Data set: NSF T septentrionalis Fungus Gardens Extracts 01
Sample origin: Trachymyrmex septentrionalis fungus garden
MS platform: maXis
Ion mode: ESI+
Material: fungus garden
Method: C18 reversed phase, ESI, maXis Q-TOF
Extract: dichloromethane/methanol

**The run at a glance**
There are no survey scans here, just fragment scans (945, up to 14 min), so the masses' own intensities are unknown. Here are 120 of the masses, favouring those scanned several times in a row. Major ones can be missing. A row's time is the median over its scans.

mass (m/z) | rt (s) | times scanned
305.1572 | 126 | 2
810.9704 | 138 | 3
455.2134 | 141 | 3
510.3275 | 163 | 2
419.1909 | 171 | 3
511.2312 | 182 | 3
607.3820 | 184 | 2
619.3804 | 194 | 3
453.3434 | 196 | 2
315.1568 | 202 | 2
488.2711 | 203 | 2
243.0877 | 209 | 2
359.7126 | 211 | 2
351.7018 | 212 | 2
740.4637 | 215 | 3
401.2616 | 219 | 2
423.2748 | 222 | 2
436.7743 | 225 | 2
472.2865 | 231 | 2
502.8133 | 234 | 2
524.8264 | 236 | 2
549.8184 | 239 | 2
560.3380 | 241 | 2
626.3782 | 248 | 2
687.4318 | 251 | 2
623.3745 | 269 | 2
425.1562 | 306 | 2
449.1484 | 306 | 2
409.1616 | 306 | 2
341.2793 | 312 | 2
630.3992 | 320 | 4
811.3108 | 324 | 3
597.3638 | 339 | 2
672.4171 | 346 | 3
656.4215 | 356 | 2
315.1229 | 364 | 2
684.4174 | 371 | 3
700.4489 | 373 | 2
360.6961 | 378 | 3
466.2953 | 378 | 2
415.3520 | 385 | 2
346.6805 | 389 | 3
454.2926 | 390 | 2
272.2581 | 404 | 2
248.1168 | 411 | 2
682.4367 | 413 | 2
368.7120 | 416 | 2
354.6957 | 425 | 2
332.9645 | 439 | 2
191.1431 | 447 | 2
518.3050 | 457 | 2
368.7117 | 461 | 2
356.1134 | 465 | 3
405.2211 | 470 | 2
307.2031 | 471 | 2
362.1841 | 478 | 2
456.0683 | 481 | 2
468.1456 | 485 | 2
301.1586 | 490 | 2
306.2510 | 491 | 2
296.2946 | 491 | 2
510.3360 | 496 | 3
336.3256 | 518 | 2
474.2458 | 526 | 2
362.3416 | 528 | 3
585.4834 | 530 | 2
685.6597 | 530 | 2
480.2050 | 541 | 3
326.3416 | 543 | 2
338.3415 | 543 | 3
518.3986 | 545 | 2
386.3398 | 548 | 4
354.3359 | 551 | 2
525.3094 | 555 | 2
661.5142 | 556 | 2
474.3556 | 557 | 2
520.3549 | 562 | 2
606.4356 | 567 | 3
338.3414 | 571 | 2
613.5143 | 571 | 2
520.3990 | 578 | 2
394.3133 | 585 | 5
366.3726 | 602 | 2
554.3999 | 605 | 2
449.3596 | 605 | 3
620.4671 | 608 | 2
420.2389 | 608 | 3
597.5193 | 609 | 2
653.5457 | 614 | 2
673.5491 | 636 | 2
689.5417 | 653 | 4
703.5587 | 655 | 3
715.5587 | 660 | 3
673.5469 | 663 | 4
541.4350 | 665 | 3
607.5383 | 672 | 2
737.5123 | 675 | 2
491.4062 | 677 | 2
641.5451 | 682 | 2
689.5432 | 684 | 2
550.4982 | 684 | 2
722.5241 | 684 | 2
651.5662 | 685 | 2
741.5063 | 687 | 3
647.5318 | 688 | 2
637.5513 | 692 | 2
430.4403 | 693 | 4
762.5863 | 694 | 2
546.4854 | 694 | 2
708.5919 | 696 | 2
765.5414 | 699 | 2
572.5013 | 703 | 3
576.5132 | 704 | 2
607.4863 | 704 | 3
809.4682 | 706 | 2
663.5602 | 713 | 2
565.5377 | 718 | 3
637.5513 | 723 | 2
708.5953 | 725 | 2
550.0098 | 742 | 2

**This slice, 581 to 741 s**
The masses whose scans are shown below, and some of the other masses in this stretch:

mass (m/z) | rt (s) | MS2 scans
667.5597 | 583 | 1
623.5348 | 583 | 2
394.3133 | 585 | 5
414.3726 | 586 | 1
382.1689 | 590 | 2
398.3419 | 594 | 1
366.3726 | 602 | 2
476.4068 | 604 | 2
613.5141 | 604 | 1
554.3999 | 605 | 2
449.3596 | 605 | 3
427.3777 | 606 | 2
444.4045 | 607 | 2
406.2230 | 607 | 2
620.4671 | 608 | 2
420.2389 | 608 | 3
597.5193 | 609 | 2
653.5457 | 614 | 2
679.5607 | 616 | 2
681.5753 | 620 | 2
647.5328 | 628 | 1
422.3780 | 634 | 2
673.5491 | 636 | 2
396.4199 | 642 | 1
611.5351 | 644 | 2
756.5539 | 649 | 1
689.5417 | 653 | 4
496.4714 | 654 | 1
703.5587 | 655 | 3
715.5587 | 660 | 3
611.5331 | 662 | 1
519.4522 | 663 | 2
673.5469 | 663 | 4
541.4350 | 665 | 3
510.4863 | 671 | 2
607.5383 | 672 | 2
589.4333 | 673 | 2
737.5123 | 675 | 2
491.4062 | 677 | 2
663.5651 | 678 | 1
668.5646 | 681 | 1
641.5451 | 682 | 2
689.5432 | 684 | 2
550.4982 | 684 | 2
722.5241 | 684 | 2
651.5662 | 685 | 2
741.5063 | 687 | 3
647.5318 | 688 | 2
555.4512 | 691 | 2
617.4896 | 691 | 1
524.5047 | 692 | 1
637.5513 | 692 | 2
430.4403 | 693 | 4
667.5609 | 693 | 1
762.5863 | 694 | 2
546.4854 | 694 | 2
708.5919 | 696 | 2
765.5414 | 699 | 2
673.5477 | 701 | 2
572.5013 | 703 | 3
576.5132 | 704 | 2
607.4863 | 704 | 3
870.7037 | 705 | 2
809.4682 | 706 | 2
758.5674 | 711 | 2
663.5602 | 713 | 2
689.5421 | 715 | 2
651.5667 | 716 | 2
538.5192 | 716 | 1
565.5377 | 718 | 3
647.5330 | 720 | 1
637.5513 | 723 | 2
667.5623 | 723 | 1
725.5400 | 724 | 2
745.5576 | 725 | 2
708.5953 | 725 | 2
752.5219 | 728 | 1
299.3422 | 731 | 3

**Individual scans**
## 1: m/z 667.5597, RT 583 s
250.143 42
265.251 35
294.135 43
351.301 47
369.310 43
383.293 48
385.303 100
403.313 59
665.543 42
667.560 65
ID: Best ion formula, uncertain: C39H75N2O6+. A better scan would help confirm this.

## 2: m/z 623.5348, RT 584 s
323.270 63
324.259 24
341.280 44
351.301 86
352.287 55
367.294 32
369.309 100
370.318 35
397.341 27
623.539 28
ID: Best ion formula, uncertain: C37H71N2O5+. (p = 0.80).
Fragment ions: m/z 323.270 C19H35N2O2+; m/z 341.280 C19H37N2O3+; m/z 351.301 C21H39N2O2+; m/z 367.294 C21H39N2O3+; m/z 369.309 C21H41N2O3+; m/z 397.341 C23H45N2O3+; m/z 623.539 C37H71N2O5+ precursor
Candidates for C37H70N2O5 [M+H]+, with the chance of each: CCCCCCC=CCCCCCCCC(=O)OC(CCCCCCCC)CCCCCCC(=O)NC(CCCN)C(=O)O, p=0.16; CCCCCCCCC=CCCCCCCCC(=O)OC(CCCCCC)CCCCCCC(=O)NC(CCCN)C(=O)O, p=0.07; other, p=0.77

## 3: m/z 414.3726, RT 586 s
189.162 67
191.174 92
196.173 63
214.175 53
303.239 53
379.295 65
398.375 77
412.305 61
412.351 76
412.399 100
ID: Best ion formula, uncertain: C28H48NO+. Much of the strong signal is not assigned to this ion.

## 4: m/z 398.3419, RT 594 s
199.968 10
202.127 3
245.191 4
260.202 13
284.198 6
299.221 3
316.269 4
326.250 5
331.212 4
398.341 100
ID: Best ion formula, uncertain: C27H44NO+. A better scan would help confirm this.

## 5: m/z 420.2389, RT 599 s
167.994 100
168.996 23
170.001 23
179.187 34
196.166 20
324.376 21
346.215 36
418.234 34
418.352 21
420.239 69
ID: Best ion formula, uncertain: C24H38NOS2+. A better scan would help confirm this. Much of the strong signal is not assigned to this ion.

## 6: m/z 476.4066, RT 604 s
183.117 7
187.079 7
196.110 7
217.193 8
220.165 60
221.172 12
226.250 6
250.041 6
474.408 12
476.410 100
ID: Best ion formula, uncertain: C28H55NNaO3+. Another ion of the same compound would help confirm this.

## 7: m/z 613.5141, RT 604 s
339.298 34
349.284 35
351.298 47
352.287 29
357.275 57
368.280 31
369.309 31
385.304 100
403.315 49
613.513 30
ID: Ranked ion formulas (unconfirmed): C35H69N2O6+, score 0.70. If C35H69N2O6+: fragments: 403.315 C21H43N2O5+, 385.304 C21H41N2O4+, 369.309 C21H41N2O3+, 368.280 C21H38NO4+, 357.275 C19H37N2O4+. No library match.

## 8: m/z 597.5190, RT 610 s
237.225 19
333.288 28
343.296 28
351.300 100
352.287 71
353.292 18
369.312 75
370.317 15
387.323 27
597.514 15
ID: Ion C35H69N2O5+, likely [M+H]+ of C35H68N2O5; structure open. (p = 0.95). Likely class: Carboxylic acids and derivatives.
Fragment ions: m/z 343.296 C19H39N2O3+; m/z 351.300 C21H39N2O2+; m/z 369.312 C21H41N2O3+; m/z 387.323 C21H43N2O4+; m/z 597.514 C35H69N2O5+ precursor

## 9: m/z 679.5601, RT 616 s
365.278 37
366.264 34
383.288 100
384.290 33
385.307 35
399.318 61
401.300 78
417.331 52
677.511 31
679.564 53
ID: Best ion formula, uncertain: C40H75N2O6+.

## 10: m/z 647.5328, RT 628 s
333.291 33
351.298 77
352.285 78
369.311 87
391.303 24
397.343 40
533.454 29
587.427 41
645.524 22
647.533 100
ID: Ion C37H72N2NaO5+, likely [M+Na]+ of C37H72N2O5; structure open. (p = 0.87). Likely class: Carboxylic acids and derivatives. Another ion of the same compound would help confirm this.
Fragment ions: m/z 333.291 C21H37N2O+; m/z 351.298 C19H40N2NaO2+; m/z 352.285 C21H38NO3+; m/z 647.533 C37H72N2NaO5+ precursor

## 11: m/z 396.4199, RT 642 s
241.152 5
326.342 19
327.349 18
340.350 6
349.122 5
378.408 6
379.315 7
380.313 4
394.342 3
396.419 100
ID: Composition C26H54NO+; not identified further. (p = 0.95).
Fragment ions: m/z 326.342 C21H44NO+ (C5H10 lost); m/z 378.408 C26H52N+ (H2O lost); m/z 396.419 C26H54NO+ precursor
Candidates for C26H53NO [M+H]+, with the chance of each: amylamine-C21:0, CCCCCCCCCCCCCCCCCCCCC(=O)NCCCCC, p=0.10; other, p=0.90

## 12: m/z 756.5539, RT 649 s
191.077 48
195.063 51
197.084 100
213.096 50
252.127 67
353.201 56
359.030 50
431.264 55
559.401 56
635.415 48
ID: Best ion formula, uncertain: C42H79NO8P+. A better scan would help confirm this.

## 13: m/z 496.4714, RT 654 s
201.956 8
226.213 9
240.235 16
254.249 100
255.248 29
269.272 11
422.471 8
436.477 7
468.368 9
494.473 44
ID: Best ion formula, uncertain: C31H62NO3+. (p = 0.68).
Fragment ions: m/z 254.249 C16H32NO+; m/z 422.471 C29H60N+ (C2H2O3 lost)

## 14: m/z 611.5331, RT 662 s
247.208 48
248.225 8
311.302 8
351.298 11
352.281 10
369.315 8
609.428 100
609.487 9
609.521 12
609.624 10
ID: Best ion formula, uncertain: C36H71N2O5+. A better scan would help confirm this.

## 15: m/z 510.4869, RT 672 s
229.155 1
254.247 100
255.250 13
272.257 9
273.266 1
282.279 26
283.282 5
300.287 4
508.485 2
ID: Ion C32H64NO3+, likely [M+H]+ of C32H63NO3; structure open. (p = 0.98).
Fragment ions: m/z 254.247 C16H32NO+; m/z 272.257 C16H34NO2+; m/z 282.279 C18H36NO+
Candidates for C32H63NO3 [M+H]+, with the chance of each: 2-(hexadecanoylamino)ethyl tetradecanoate, CCCCCCCCCCCCCCCC(=O)NCCOC(=O)CCCCCCCCCCCCC, p=0.19; CCCCCCCCCCCCCCCC(=O)OCCNC(=O)CCCCCCCCCCCCC (in silico), p=0.08; N-(2-hydroxyethyl)-N-tetradecanoylhexadecanamide, CCCCCCCCCCCCCCCC(=O)N(CCO)C(=O)CCCCCCCCCCCCC, p=0.04; other, p=0.69

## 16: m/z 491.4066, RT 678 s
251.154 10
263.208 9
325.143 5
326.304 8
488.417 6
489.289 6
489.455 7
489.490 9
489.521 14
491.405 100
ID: Best ion formula, uncertain: C29H56NaO4+. Another ion of the same compound would help confirm this.

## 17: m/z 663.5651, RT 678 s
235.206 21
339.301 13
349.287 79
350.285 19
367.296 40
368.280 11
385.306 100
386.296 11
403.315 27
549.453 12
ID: Best ion formula, uncertain: C40H75N2O5+. A better scan would help confirm this. (p = 0.60).
Fragment ions: m/z 235.206 C16H27O+; m/z 339.301 C20H39N2O2+; m/z 350.285 C25H36N+; m/z 367.296 C21H39N2O3+; m/z 368.280 C21H38NO4+; m/z 385.306 C21H41N2O4+; m/z 403.315 C21H43N2O5+

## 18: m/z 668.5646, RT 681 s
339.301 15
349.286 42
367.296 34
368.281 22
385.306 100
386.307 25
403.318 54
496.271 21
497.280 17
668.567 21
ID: Best ion formula, uncertain: C39H75N2O6+. What was isolated is the M+1 isotope of that ion. (p = 0.60)

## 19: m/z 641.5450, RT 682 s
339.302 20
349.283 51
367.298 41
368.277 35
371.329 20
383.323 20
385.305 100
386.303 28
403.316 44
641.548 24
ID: Ion C37H73N2O6+, likely [M+H]+ of C37H72N2O6; structure open. (p = 0.84).
Fragment ions: m/z 339.302 C20H39N2O2+; m/z 349.283 C21H37N2O2+; m/z 385.305 C21H41N2O4+; m/z 403.316 C21H43N2O5+; m/z 641.548 C37H73N2O6+ precursor

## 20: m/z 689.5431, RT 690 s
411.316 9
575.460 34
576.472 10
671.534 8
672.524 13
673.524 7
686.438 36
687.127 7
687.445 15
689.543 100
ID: Best ion formula, uncertain: C39H74N2NaO6+. Another ion of the same compound would help confirm this.

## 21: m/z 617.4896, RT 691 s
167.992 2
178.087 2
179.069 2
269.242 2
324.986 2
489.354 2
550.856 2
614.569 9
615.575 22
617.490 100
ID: Best ion formula, uncertain: C40H66NaO3+. Another ion of the same compound would help confirm this.

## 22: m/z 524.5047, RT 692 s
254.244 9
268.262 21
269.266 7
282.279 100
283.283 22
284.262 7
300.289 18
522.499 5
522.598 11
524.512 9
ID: Ranked ion formulas (unconfirmed): C33H66NO3+, score 0.38. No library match.

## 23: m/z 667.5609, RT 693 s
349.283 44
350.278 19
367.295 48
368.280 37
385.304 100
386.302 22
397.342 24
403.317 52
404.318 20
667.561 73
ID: Ion C39H75N2O6+, likely [M+H]+ of C39H74N2O6; structure open. (p = 0.85).
Fragment ions: m/z 349.283 C21H37N2O2+; m/z 367.295 C21H39N2O3+; m/z 368.280 C21H38NO4+; m/z 385.304 C21H41N2O4+; m/z 397.342 C23H45N2O3+; m/z 403.317 C21H43N2O5+; m/z 667.561 C39H75N2O6+ precursor

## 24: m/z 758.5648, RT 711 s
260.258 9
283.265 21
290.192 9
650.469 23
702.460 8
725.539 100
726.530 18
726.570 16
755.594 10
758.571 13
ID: Best ion formula, uncertain: C42H81NO8P+. A better scan would help confirm this.

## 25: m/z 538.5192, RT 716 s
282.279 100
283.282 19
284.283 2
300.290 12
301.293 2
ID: Ion C34H68NO3+, likely [M+H]+ of C34H67NO3; structure open. (p = 0.96).
Fragment ions: m/z 282.279 C18H36NO+; m/z 300.290 C18H38NO2+
Candidates for C34H67NO3 [M+H]+, with the chance of each: 2-(hexadecanoylamino)ethyl hexadecanoate, CCCCCCCCCCCCCCCC(=O)NCCOC(=O)CCCCCCCCCCCCCCC, p=0.25; N-hexadecanoyl-N-(2-hydroxyethyl)hexadecanamide, CCCCCCCCCCCCCCCC(=O)N(CCO)C(=O)CCCCCCCCCCCCCCC, p=0.06; other, p=0.69

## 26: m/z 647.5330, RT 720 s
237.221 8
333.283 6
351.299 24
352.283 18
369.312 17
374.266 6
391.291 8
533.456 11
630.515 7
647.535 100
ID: Ion C37H72N2NaO5+, likely [M+Na]+ of C37H72N2O5; structure open. (p = 0.91). Likely class: Carboxylic acids and derivatives. Another ion of the same compound would help confirm this.
Fragment ions: m/z 237.221 C16H29O+; m/z 374.266 C21H37NNaO3+; m/z 391.291 C21H40N2NaO3+; m/z 647.535 C37H72N2NaO5+ precursor

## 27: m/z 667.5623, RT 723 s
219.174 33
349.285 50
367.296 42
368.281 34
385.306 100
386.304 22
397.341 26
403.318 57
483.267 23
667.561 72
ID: Ion C39H75N2O6+, likely [M+H]+ of C39H74N2O6; structure open. (p = 0.81).
Fragment ions: m/z 219.174 C15H23O+; m/z 349.285 C21H37N2O2+; m/z 367.296 C21H39N2O3+; m/z 385.306 C21H41N2O4+; m/z 397.341 C23H45N2O3+; m/z 403.318 C21H43N2O5+; m/z 667.561 C39H75N2O6+ precursor

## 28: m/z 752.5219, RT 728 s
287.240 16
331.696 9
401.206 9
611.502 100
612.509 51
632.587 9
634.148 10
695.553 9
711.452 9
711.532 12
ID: phosphatidylethanolamine; PE 37:5; C42H74NO8P; [M+H]+.
Fragment ions: m/z 611.502 C40H67O4+ (C2H8NO4P lost); m/z 612.509 C36H71NO4P+ (C6H4O4 lost)

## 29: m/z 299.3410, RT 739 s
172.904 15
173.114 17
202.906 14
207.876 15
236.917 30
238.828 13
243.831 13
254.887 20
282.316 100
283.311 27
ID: Best ion formula, uncertain: C19H43N2+. Much of the strong signal is not assigned to this ion.

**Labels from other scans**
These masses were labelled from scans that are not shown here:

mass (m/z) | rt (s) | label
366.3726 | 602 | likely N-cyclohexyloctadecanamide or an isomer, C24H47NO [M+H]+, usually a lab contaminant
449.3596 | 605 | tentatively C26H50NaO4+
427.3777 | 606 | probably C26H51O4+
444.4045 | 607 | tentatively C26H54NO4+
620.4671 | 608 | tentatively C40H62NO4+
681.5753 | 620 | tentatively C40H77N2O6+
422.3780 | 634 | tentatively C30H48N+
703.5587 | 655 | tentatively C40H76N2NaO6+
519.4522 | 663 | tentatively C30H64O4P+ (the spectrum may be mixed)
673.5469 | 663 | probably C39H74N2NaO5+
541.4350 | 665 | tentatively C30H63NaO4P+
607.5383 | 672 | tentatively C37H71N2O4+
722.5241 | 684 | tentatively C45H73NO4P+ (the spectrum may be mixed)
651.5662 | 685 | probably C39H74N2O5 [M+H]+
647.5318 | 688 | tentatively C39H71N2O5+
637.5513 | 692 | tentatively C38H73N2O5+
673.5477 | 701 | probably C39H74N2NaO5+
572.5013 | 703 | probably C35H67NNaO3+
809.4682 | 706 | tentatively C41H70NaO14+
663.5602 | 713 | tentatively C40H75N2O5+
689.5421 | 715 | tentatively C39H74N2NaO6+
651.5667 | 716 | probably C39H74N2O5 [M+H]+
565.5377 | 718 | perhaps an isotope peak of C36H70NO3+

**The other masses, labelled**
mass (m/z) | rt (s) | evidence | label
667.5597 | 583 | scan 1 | tentatively C39H75N2O6+
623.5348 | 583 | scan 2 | tentatively C37H71N2O5+
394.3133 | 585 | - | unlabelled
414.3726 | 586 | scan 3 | tentatively C28H48NO+ (the spectrum may be mixed)
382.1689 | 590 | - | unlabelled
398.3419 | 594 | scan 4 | tentatively C27H44NO+
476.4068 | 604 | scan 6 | tentatively C28H55NNaO3+
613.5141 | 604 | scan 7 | unlabelled
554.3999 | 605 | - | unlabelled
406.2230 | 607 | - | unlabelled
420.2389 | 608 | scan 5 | tentatively C24H38NOS2+ (the spectrum may be mixed)
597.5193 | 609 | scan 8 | probably C35H68N2O5 [M+H]+
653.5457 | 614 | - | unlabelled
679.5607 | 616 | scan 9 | tentatively C40H75N2O6+
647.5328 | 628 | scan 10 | probably C37H72N2O5 [M+Na]+
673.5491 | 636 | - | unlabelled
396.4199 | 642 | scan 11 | C26H54NO+
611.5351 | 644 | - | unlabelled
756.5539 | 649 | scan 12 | tentatively C42H79NO8P+
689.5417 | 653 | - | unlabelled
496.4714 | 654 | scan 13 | tentatively C31H62NO3+
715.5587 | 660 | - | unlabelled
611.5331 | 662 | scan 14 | tentatively C36H71N2O5+
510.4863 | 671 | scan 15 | probably C32H63NO3 [M+H]+
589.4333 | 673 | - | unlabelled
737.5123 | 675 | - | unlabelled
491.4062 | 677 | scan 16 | tentatively C29H56NaO4+
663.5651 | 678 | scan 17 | tentatively C40H75N2O5+
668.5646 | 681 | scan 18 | perhaps an isotope peak of C39H75N2O6+
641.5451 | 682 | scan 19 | probably C37H72N2O6 [M+H]+
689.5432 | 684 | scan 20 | tentatively C39H74N2NaO6+
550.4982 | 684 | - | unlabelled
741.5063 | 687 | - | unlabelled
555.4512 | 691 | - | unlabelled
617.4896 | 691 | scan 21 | tentatively C40H66NaO3+
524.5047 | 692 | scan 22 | unlabelled
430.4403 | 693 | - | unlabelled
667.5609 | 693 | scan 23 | probably C39H74N2O6 [M+H]+
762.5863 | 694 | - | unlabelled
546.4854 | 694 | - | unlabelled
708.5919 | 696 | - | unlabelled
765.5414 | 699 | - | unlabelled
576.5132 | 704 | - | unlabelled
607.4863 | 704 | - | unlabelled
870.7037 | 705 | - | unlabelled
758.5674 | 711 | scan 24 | tentatively C42H81NO8P+
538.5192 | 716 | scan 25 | probably C34H67NO3 [M+H]+
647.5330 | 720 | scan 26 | probably C37H72N2O5 [M+Na]+
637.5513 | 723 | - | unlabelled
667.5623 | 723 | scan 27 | probably C39H74N2O6 [M+H]+
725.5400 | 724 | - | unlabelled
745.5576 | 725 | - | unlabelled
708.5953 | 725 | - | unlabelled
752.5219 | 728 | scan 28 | PE 37:5, C42H74NO8P [M+H]+
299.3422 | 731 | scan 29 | tentatively C19H43N2+ (the spectrum may be mixed)